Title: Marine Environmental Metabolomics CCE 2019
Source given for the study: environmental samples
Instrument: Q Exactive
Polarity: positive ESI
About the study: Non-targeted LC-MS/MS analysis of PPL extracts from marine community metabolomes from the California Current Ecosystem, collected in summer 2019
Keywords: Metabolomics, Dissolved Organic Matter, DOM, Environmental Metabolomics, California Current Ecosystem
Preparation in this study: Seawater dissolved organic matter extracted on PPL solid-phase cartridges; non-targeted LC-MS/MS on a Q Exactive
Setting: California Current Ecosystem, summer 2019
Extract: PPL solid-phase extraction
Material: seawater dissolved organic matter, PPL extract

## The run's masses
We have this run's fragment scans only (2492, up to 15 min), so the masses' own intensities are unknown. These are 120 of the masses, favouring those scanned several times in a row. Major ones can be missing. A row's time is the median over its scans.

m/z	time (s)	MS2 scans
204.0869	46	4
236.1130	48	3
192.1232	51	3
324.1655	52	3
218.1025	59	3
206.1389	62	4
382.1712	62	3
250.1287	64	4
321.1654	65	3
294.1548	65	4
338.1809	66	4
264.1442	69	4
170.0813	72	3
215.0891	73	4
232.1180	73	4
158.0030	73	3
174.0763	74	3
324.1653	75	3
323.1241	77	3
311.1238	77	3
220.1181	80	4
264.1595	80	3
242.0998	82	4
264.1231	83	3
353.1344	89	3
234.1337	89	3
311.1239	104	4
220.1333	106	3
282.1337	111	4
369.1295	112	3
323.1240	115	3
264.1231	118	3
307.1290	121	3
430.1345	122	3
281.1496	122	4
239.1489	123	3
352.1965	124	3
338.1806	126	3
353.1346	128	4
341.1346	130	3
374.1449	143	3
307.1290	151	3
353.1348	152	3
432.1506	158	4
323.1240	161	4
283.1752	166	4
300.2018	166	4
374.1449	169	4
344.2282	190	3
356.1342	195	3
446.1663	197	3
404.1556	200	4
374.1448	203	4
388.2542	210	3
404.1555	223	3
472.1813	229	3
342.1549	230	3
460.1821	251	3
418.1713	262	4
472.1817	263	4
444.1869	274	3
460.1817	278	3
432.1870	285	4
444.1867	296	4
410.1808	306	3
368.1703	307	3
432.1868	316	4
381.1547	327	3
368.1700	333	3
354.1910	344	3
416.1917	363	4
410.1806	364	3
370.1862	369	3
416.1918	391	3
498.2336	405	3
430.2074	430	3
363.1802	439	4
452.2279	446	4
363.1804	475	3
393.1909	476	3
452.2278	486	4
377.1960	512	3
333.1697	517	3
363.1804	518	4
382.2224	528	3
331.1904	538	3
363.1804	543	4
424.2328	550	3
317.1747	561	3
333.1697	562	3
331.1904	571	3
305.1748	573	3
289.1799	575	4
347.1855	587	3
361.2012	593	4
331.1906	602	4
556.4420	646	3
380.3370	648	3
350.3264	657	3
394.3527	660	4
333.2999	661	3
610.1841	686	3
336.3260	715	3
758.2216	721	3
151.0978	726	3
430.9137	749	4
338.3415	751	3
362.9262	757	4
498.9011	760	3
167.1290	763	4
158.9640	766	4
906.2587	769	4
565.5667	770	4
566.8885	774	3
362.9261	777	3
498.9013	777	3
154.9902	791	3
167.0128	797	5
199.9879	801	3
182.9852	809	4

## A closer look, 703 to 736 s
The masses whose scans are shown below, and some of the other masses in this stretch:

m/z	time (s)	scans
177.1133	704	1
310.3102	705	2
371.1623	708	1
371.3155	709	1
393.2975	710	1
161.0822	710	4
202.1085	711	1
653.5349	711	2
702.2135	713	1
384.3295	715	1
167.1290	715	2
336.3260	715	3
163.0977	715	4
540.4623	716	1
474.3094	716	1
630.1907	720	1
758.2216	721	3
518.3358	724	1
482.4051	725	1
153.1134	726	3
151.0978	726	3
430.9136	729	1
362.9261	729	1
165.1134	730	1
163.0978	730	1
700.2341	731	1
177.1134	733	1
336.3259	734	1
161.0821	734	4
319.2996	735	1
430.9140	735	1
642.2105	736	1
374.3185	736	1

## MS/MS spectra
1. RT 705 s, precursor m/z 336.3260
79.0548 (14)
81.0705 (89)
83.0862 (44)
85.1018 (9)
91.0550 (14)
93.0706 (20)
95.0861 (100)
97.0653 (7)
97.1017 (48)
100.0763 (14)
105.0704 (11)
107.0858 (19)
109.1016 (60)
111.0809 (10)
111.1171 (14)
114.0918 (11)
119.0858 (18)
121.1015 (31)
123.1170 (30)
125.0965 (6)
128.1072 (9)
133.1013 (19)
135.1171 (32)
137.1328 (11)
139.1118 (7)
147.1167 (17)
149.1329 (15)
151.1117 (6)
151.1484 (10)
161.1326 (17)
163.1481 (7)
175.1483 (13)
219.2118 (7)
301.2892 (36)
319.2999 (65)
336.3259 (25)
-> Likely formula C22H41NO ([M+H]+, ion C22H42NO+). (p = 0.95).
Assigned peaks: m/z 336.3259 C22H42NO+ precursor | m/z 319.2999 C22H39O+ (NH3 lost) | m/z 301.2892 C22H37+ (H2O + NH3 lost) | m/z 219.2118 C16H27+ | m/z 175.1483 C13H19+ | m/z 163.1481 C12H19+ | m/z 161.1326 C12H17+ | m/z 151.1484 C11H19+ | m/z 151.1117 C10H15O+ | m/z 149.1329 C11H17+ | m/z 147.1167 C11H15+ | m/z 139.1118 C9H15O+ | m/z 137.1328 C10H17+ | m/z 135.1171 C10H15+ | m/z 133.1013 C10H13+ | m/z 128.1072 C7H14NO+ | m/z 125.0965 C8H13O+ | m/z 123.1170 C9H15+ | m/z 121.1015 C9H13+ | m/z 119.0858 C9H11+ | m/z 114.0918 C6H12NO+ | m/z 111.1171 C8H15+ | m/z 111.0809 C7H11O+ | m/z 109.1016 C8H13+ | m/z 107.0858 C8H11+ | m/z 105.0704 C8H9+ | m/z 100.0763 C5H10NO+ | m/z 97.1017 C7H13+ | m/z 97.0653 C6H9O+ | m/z 95.0861 C7H11+ | m/z 93.0706 C7H9+ | m/z 91.0550 C7H7+ | m/z 85.1018 C6H13+ | m/z 83.0862 C6H11+ | m/z 81.0705 C6H9+ | m/z 79.0548 C6H7+

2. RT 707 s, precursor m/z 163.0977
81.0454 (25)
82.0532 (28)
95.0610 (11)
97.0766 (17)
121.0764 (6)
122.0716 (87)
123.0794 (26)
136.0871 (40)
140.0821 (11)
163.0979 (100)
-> Ion formula C8H11N4+; adduct and structure open. (p = 1.00).
Assigned peaks: m/z 163.0979 C8H11N4+ precursor | m/z 136.0871 C7H10N3+ (HCN lost) | m/z 123.0794 C6H9N3+• | m/z 122.0716 C6H8N3+ (C2H3N lost) | m/z 121.0764 C7H9N2+ (CH2N2 lost) | m/z 97.0766 C5H9N2+ (C3H2N2 lost) | m/z 95.0610 C5H7N2+ (C3H4N2 lost) | m/z 81.0454 C4H5N2+ (C4H6N2 lost)

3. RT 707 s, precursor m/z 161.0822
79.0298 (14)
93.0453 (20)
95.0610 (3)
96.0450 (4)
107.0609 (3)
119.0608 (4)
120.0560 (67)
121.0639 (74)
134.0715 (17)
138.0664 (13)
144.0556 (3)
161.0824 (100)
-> Ion formula C8H9N4+; adduct and structure open. (p = 1.00).
Assigned peaks: m/z 161.0824 C8H9N4+ precursor | m/z 144.0556 C8H6N3+ (NH3 lost) | m/z 134.0715 C7H8N3+ (HCN lost) | m/z 121.0639 C6H7N3+• | m/z 120.0560 C6H6N3+ (C2H3N lost) | m/z 119.0608 C7H7N2+ (CH2N2 lost) | m/z 107.0609 C6H7N2+ (C2H2N2 lost) | m/z 95.0610 C5H7N2+ (C3H2N2 lost) | m/z 93.0453 C5H5N2+ (C3H4N2 lost) | m/z 79.0298 C4H3N2+ (C4H6N2 lost)

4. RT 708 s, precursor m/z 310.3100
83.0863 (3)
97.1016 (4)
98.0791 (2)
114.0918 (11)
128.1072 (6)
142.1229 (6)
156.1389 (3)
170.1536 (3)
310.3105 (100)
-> Likely formula C20H39NO ([M+H]+, ion C20H40NO+). (p = 0.71).
Assigned peaks: m/z 310.3105 C20H40NO+ precursor | m/z 170.1536 C10H20NO+ | m/z 156.1389 C9H18NO+ | m/z 142.1229 C8H16NO+ | m/z 128.1072 C7H14NO+ | m/z 114.0918 C6H12NO+ | m/z 97.1016 C7H13+ | m/z 83.0863 C6H11+

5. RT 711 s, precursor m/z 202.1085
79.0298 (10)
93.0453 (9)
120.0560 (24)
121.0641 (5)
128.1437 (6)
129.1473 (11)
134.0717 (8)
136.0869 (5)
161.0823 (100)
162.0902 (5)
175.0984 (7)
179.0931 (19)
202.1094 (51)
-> Ion formula C10H12N5+; adduct and structure open. (p = 0.99).
Assigned peaks: m/z 202.1094 C10H12N5+ precursor | m/z 175.0984 C9H11N4+ (HCN lost) | m/z 161.0823 C8H9N4+ (C2H3N lost) | m/z 136.0869 C7H10N3+ (C3H2N2 lost) | m/z 134.0717 C7H8N3+ (C3H4N2 lost) | m/z 120.0560 C6H6N3+ (C4H6N2 lost) | m/z 93.0453 C5H5N2+ | m/z 79.0298 C4H3N2+

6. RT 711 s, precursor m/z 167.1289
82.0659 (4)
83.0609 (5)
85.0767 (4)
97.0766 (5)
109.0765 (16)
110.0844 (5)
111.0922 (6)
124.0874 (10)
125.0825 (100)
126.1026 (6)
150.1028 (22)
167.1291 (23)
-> Likely formula C8H14N4 ([M+H]+, ion C8H15N4+). (p = 0.89).
Assigned peaks: m/z 167.1291 C8H15N4+ precursor | m/z 150.1028 C8H12N3+ (NH3 lost) | m/z 126.1026 C6H12N3+ (C2H3N lost) | m/z 125.0825 C5H9N4+ (C3H6 lost) | m/z 124.0874 C6H10N3+ (C2H5N lost) | m/z 111.0922 C6H11N2+ (C2H4N2 lost) | m/z 109.0765 C6H9N2+ (C2H6N2 lost) | m/z 97.0766 C5H9N2+ (C3H6N2 lost) | m/z 85.0767 C4H9N2+ (C4H6N2 lost) | m/z 83.0609 C4H7N2+ (C4H8N2 lost) | m/z 82.0659 C5H8N+ (C3H7N3 lost)

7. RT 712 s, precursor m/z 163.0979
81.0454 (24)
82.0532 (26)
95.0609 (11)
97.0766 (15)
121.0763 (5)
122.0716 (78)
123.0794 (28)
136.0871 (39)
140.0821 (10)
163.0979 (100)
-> Ion formula C8H11N4+; adduct and structure open. (p = 1.00).
Assigned peaks: m/z 163.0979 C8H11N4+ precursor | m/z 136.0871 C7H10N3+ (HCN lost) | m/z 123.0794 C6H9N3+• | m/z 122.0716 C6H8N3+ (C2H3N lost) | m/z 121.0763 C7H9N2+ (CH2N2 lost) | m/z 97.0766 C5H9N2+ (C3H2N2 lost) | m/z 95.0609 C5H7N2+ (C3H4N2 lost) | m/z 81.0454 C4H5N2+ (C4H6N2 lost)

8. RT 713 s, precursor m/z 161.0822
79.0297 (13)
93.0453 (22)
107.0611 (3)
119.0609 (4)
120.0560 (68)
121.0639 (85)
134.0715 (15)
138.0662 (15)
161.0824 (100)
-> Ion formula C8H9N4+; adduct and structure open. (p = 1.00).
Assigned peaks: m/z 161.0824 C8H9N4+ precursor | m/z 134.0715 C7H8N3+ (HCN lost) | m/z 121.0639 C6H7N3+• | m/z 120.0560 C6H6N3+ (C2H3N lost) | m/z 119.0609 C7H7N2+ (CH2N2 lost) | m/z 107.0611 C6H7N2+ (C2H2N2 lost) | m/z 93.0453 C5H5N2+ (C3H4N2 lost) | m/z 79.0297 C4H3N2+ (C4H6N2 lost)

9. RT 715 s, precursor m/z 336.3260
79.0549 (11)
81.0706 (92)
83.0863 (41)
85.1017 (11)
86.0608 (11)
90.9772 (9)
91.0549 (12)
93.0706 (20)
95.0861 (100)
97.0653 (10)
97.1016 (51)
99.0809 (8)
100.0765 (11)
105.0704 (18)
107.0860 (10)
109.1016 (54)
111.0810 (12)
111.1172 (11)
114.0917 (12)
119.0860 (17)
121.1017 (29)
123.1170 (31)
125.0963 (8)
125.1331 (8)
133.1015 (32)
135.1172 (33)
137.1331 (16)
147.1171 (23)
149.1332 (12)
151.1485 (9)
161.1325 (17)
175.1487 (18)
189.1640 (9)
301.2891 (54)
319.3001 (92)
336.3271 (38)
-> Ion formula C22H42NO+; adduct and structure open. (p = 0.98).
Assigned peaks: m/z 336.3271 C22H42NO+ precursor | m/z 319.3001 C22H39O+ (NH3 lost) | m/z 301.2891 C22H37+ (H2O + NH3 lost) | m/z 175.1487 C13H19+ | m/z 161.1325 C12H17+ | m/z 151.1485 C11H19+ | m/z 149.1332 C11H17+ | m/z 147.1171 C11H15+ | m/z 137.1331 C10H17+ | m/z 135.1172 C10H15+ | m/z 133.1015 C10H13+ | m/z 125.1331 C9H17+ | m/z 125.0963 C8H13O+ | m/z 123.1170 C9H15+ | m/z 121.1017 C9H13+ | m/z 119.0860 C9H11+ | m/z 114.0917 C6H12NO+ | m/z 111.1172 C8H15+ | m/z 111.0810 C7H11O+ | m/z 109.1016 C8H13+ | m/z 107.0860 C8H11+ | m/z 105.0704 C8H9+ | m/z 100.0765 C5H10NO+ | m/z 99.0809 C6H11O+ | m/z 97.1016 C7H13+ | m/z 97.0653 C6H9O+ | m/z 95.0861 C7H11+ | m/z 93.0706 C7H9+ | m/z 91.0549 C7H7+ | m/z 86.0608 C4H8NO+ | m/z 85.1017 C6H13+ | m/z 83.0863 C6H11+ | m/z 81.0706 C6H9+ | m/z 79.0549 C6H7+

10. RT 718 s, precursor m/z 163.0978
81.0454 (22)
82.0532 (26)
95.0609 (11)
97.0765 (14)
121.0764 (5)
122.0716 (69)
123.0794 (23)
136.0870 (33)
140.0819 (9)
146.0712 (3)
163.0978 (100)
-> Ion formula C8H11N4+; adduct and structure open. (p = 1.00).
Assigned peaks: m/z 163.0978 C8H11N4+ precursor | m/z 146.0712 C8H8N3+ (NH3 lost) | m/z 136.0870 C7H10N3+ (HCN lost) | m/z 123.0794 C6H9N3+• | m/z 122.0716 C6H8N3+ (C2H3N lost) | m/z 121.0764 C7H9N2+ (CH2N2 lost) | m/z 97.0765 C5H9N2+ (C3H2N2 lost) | m/z 95.0609 C5H7N2+ (C3H4N2 lost) | m/z 81.0454 C4H5N2+ (C4H6N2 lost)

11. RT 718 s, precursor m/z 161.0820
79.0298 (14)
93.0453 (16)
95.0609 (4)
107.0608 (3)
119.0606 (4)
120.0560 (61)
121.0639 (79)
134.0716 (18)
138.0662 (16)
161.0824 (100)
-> Ion formula C8H9N4+; adduct and structure open. (p = 1.00).
Assigned peaks: m/z 161.0824 C8H9N4+ precursor | m/z 134.0716 C7H8N3+ (HCN lost) | m/z 121.0639 C6H7N3+• | m/z 120.0560 C6H6N3+ (C2H3N lost) | m/z 119.0606 C7H7N2+ (CH2N2 lost) | m/z 107.0608 C6H7N2+ (C2H2N2 lost) | m/z 95.0609 C5H7N2+ (C3H2N2 lost) | m/z 93.0453 C5H5N2+ (C3H4N2 lost) | m/z 79.0298 C4H3N2+ (C4H6N2 lost)

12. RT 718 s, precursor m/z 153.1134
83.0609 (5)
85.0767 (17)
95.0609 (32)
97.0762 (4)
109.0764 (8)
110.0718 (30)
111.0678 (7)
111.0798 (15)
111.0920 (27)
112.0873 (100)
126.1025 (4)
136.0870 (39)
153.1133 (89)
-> Ion formula C7H13N4+; adduct and structure open. (p = 1.00).
Assigned peaks: m/z 153.1133 C7H13N4+ precursor | m/z 136.0870 C7H10N3+ (NH3 lost) | m/z 126.1025 C6H12N3+ (HCN lost) | m/z 112.0873 C5H10N3+ (C2H3N lost) | m/z 111.0920 C6H11N2+ (CH2N2 lost) | m/z 111.0678 C4H7N4+ (C3H6 lost) | m/z 110.0718 C5H8N3+ (C2H5N lost) | m/z 109.0764 C6H9N2+ (CH4N2 lost) | m/z 97.0762 C5H9N2+ (C2H4N2 lost) | m/z 95.0609 C5H7N2+ (C2H6N2 lost) | m/z 85.0767 C4H9N2+ (C3H4N2 lost) | m/z 83.0609 C4H7N2+ (C3H6N2 lost)

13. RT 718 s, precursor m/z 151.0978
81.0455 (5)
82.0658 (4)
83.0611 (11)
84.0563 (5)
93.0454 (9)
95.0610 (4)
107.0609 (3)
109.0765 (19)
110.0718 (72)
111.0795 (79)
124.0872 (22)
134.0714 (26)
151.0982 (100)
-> Ion formula C7H11N4+; adduct and structure open. (p = 0.99).
Assigned peaks: m/z 151.0982 C7H11N4+ precursor | m/z 134.0714 C7H8N3+ (NH3 lost) | m/z 124.0872 C6H10N3+ (HCN lost) | m/z 110.0718 C5H8N3+ (C2H3N lost) | m/z 109.0765 C6H9N2+ (CH2N2 lost) | m/z 107.0609 C6H7N2+ (CH4N2 lost) | m/z 95.0610 C5H7N2+ (C2H4N2 lost) | m/z 93.0454 C5H5N2+ (C2H6N2 lost) | m/z 84.0563 C3H6N3+ (C4H5N lost) | m/z 83.0611 C4H7N2+ (C3H4N2 lost) | m/z 82.0658 C5H8N+ (C2H3N3 lost) | m/z 81.0455 C4H5N2+ (C3H6N2 lost)

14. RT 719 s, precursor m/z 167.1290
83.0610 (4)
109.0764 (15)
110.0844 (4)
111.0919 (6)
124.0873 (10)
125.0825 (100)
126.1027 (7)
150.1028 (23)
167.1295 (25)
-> Likely formula C8H14N4 ([M+H]+, ion C8H15N4+). (p = 0.89).
Assigned peaks: m/z 167.1295 C8H15N4+ precursor | m/z 150.1028 C8H12N3+ (NH3 lost) | m/z 126.1027 C6H12N3+ (C2H3N lost) | m/z 125.0825 C5H9N4+ (C3H6 lost) | m/z 124.0873 C6H10N3+ (C2H5N lost) | m/z 111.0919 C6H11N2+ (C2H4N2 lost) | m/z 109.0764 C6H9N2+ (C2H6N2 lost) | m/z 83.0610 C4H7N2+ (C4H8N2 lost)

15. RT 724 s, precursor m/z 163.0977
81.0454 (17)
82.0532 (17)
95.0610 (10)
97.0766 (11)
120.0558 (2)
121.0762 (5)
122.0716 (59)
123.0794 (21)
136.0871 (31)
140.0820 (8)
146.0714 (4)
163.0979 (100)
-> Ion formula C8H11N4+; adduct and structure open. (p = 1.00).
Assigned peaks: m/z 163.0979 C8H11N4+ precursor | m/z 146.0714 C8H8N3+ (NH3 lost) | m/z 136.0871 C7H10N3+ (HCN lost) | m/z 123.0794 C6H9N3+• | m/z 122.0716 C6H8N3+ (C2H3N lost) | m/z 121.0762 C7H9N2+ (CH2N2 lost) | m/z 120.0558 C6H6N3+ (C2H5N lost) | m/z 97.0766 C5H9N2+ (C3H2N2 lost) | m/z 95.0610 C5H7N2+ (C3H4N2 lost) | m/z 81.0454 C4H5N2+ (C4H6N2 lost)

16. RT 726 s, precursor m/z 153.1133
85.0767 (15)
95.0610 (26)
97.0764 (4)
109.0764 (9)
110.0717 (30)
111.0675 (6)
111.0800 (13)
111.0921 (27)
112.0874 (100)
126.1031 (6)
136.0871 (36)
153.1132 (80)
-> Ion formula C7H13N4+; adduct and structure open. (p = 1.00).
Assigned peaks: m/z 153.1132 C7H13N4+ precursor | m/z 136.0871 C7H10N3+ (NH3 lost) | m/z 126.1031 C6H12N3+ (HCN lost) | m/z 112.0874 C5H10N3+ (C2H3N lost) | m/z 111.0921 C6H11N2+ (CH2N2 lost) | m/z 111.0675 C4H7N4+ (C3H6 lost) | m/z 110.0717 C5H8N3+ (C2H5N lost) | m/z 109.0764 C6H9N2+ (CH4N2 lost) | m/z 97.0764 C5H9N2+ (C2H4N2 lost) | m/z 95.0610 C5H7N2+ (C2H6N2 lost) | m/z 85.0767 C4H9N2+ (C3H4N2 lost)

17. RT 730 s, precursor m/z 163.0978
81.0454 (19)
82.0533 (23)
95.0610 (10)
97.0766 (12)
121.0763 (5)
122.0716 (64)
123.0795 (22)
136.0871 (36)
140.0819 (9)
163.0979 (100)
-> Ion formula C8H11N4+; adduct and structure open. (p = 1.00).
Assigned peaks: m/z 163.0979 C8H11N4+ precursor | m/z 136.0871 C7H10N3+ (HCN lost) | m/z 123.0795 C6H9N3+• | m/z 122.0716 C6H8N3+ (C2H3N lost) | m/z 121.0763 C7H9N2+ (CH2N2 lost) | m/z 97.0766 C5H9N2+ (C3H2N2 lost) | m/z 95.0610 C5H7N2+ (C3H4N2 lost) | m/z 81.0454 C4H5N2+ (C4H6N2 lost)

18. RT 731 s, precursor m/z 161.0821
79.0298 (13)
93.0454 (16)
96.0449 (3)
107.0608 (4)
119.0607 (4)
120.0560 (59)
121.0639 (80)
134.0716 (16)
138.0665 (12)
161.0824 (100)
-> Ion formula C8H9N4+; adduct and structure open. (p = 1.00).
Assigned peaks: m/z 161.0824 C8H9N4+ precursor | m/z 134.0716 C7H8N3+ (HCN lost) | m/z 121.0639 C6H7N3+• | m/z 120.0560 C6H6N3+ (C2H3N lost) | m/z 119.0607 C7H7N2+ (CH2N2 lost) | m/z 107.0608 C6H7N2+ (C2H2N2 lost) | m/z 93.0454 C5H5N2+ (C3H4N2 lost) | m/z 79.0298 C4H3N2+ (C4H6N2 lost)

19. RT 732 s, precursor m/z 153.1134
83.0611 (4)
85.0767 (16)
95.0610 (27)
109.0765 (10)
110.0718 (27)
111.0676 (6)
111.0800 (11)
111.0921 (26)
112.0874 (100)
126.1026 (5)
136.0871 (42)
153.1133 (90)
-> Ion formula C7H13N4+; adduct and structure open. (p = 1.00).
Assigned peaks: m/z 153.1133 C7H13N4+ precursor | m/z 136.0871 C7H10N3+ (NH3 lost) | m/z 126.1026 C6H12N3+ (HCN lost) | m/z 112.0874 C5H10N3+ (C2H3N lost) | m/z 111.0921 C6H11N2+ (CH2N2 lost) | m/z 111.0676 C4H7N4+ (C3H6 lost) | m/z 110.0718 C5H8N3+ (C2H5N lost) | m/z 109.0765 C6H9N2+ (CH4N2 lost) | m/z 95.0610 C5H7N2+ (C2H6N2 lost) | m/z 85.0767 C4H9N2+ (C3H4N2 lost) | m/z 83.0611 C4H7N2+ (C3H6N2 lost)

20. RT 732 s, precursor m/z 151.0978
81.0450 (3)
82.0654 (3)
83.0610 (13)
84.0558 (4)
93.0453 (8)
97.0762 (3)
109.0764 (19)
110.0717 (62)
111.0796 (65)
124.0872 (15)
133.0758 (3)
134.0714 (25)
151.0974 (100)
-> Ion formula C7H11N4+; adduct and structure open. (p = 0.99).
Assigned peaks: m/z 151.0974 C7H11N4+ precursor | m/z 134.0714 C7H8N3+ (NH3 lost) | m/z 124.0872 C6H10N3+ (HCN lost) | m/z 110.0717 C5H8N3+ (C2H3N lost) | m/z 109.0764 C6H9N2+ (CH2N2 lost) | m/z 97.0762 C5H9N2+ (C2H2N2 lost) | m/z 93.0453 C5H5N2+ (C2H6N2 lost) | m/z 84.0558 C3H6N3+ (C4H5N lost) | m/z 83.0610 C4H7N2+ (C3H4N2 lost) | m/z 82.0654 C5H8N+ (C2H3N3 lost) | m/z 81.0450 C4H5N2+ (C3H6N2 lost)

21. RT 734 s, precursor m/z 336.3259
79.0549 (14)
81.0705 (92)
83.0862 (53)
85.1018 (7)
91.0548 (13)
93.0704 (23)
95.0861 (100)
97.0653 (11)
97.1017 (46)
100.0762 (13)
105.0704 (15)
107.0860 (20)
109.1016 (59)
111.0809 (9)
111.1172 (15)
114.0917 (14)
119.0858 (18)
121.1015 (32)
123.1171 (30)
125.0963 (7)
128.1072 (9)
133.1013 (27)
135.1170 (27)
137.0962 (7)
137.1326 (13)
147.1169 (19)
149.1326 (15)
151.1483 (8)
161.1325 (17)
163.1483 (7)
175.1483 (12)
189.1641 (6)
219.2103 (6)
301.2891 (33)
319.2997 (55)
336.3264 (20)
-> Likely formula C22H41NO ([M+H]+, ion C22H42NO+). (p = 0.95).
Assigned peaks: m/z 336.3264 C22H42NO+ precursor | m/z 319.2997 C22H39O+ (NH3 lost) | m/z 301.2891 C22H37+ (H2O + NH3 lost) | m/z 175.1483 C13H19+ | m/z 163.1483 C12H19+ | m/z 161.1325 C12H17+ | m/z 151.1483 C11H19+ | m/z 149.1326 C11H17+ | m/z 147.1169 C11H15+ | m/z 137.1326 C10H17+ | m/z 137.0962 C9H13O+ | m/z 135.1170 C10H15+ | m/z 133.1013 C10H13+ | m/z 128.1072 C7H14NO+ | m/z 125.0963 C8H13O+ | m/z 123.1171 C9H15+ | m/z 121.1015 C9H13+ | m/z 119.0858 C9H11+ | m/z 114.0917 C6H12NO+ | m/z 111.1172 C8H15+ | m/z 111.0809 C7H11O+ | m/z 109.1016 C8H13+ | m/z 107.0860 C8H11+ | m/z 105.0704 C8H9+ | m/z 100.0762 C5H10NO+ | m/z 97.1017 C7H13+ | m/z 97.0653 C6H9O+ | m/z 95.0861 C7H11+ | m/z 93.0704 C7H9+ | m/z 91.0548 C7H7+ | m/z 85.1018 C6H13+ | m/z 83.0862 C6H11+ | m/z 81.0705 C6H9+ | m/z 79.0549 C6H7+

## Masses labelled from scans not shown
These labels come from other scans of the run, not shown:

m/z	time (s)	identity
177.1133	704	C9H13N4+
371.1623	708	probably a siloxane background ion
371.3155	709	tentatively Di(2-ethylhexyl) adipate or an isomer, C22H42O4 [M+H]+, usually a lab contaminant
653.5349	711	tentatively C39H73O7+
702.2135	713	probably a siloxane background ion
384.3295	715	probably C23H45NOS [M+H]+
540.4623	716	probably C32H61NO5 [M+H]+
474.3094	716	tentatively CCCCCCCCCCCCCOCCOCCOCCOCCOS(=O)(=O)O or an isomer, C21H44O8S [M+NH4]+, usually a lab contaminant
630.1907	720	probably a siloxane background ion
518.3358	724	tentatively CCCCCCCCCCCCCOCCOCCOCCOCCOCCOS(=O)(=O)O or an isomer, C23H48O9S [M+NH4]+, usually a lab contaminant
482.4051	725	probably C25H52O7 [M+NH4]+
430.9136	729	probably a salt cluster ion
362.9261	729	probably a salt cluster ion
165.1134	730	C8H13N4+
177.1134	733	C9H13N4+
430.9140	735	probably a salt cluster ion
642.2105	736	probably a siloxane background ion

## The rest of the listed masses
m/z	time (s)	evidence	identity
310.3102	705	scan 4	probably C20H39NO [M+H]+
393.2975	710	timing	probably [M+Na]+ of the molecule that gives 371.3155 (tentatively Di(2-ethylhexyl) adipate or an isomer), usually a lab contaminant
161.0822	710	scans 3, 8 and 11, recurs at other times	C8H9N4+ (perhaps background, or a peak's tail)
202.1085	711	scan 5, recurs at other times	C10H12N5+ (perhaps background, or a peak's tail)
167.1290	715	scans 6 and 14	probably C8H14N4 [M+H]+
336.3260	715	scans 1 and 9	probably C22H41NO [M+H]+
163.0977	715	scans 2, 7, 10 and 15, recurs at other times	C8H11N4+ (perhaps background, or a peak's tail)
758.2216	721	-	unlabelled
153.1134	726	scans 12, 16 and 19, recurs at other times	C7H13N4+ (perhaps background, or a peak's tail)
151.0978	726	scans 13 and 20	C7H11N4+
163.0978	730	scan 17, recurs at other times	C8H11N4+ (perhaps background, or a peak's tail)
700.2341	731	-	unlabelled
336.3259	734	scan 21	probably C22H41NO [M+H]+
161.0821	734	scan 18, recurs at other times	C8H9N4+ (perhaps background, or a peak's tail)
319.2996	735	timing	probably [M+H-NH3]+ of the molecule that gives 336.3259 (C22H41NO)
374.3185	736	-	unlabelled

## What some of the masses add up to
- At 709 s, 2 masses probably come from one molecule, tentatively Di(2-ethylhexyl) adipate or an isomer (C22H42O4), usually a lab contaminant: 371.3155 [M+H]+ and 393.2975 [M+Na]+.
- At 734 s, 2 masses probably come from one molecule, C22H41NO: 336.3259 [M+H]+ and 319.2996 [M+H-NH3]+.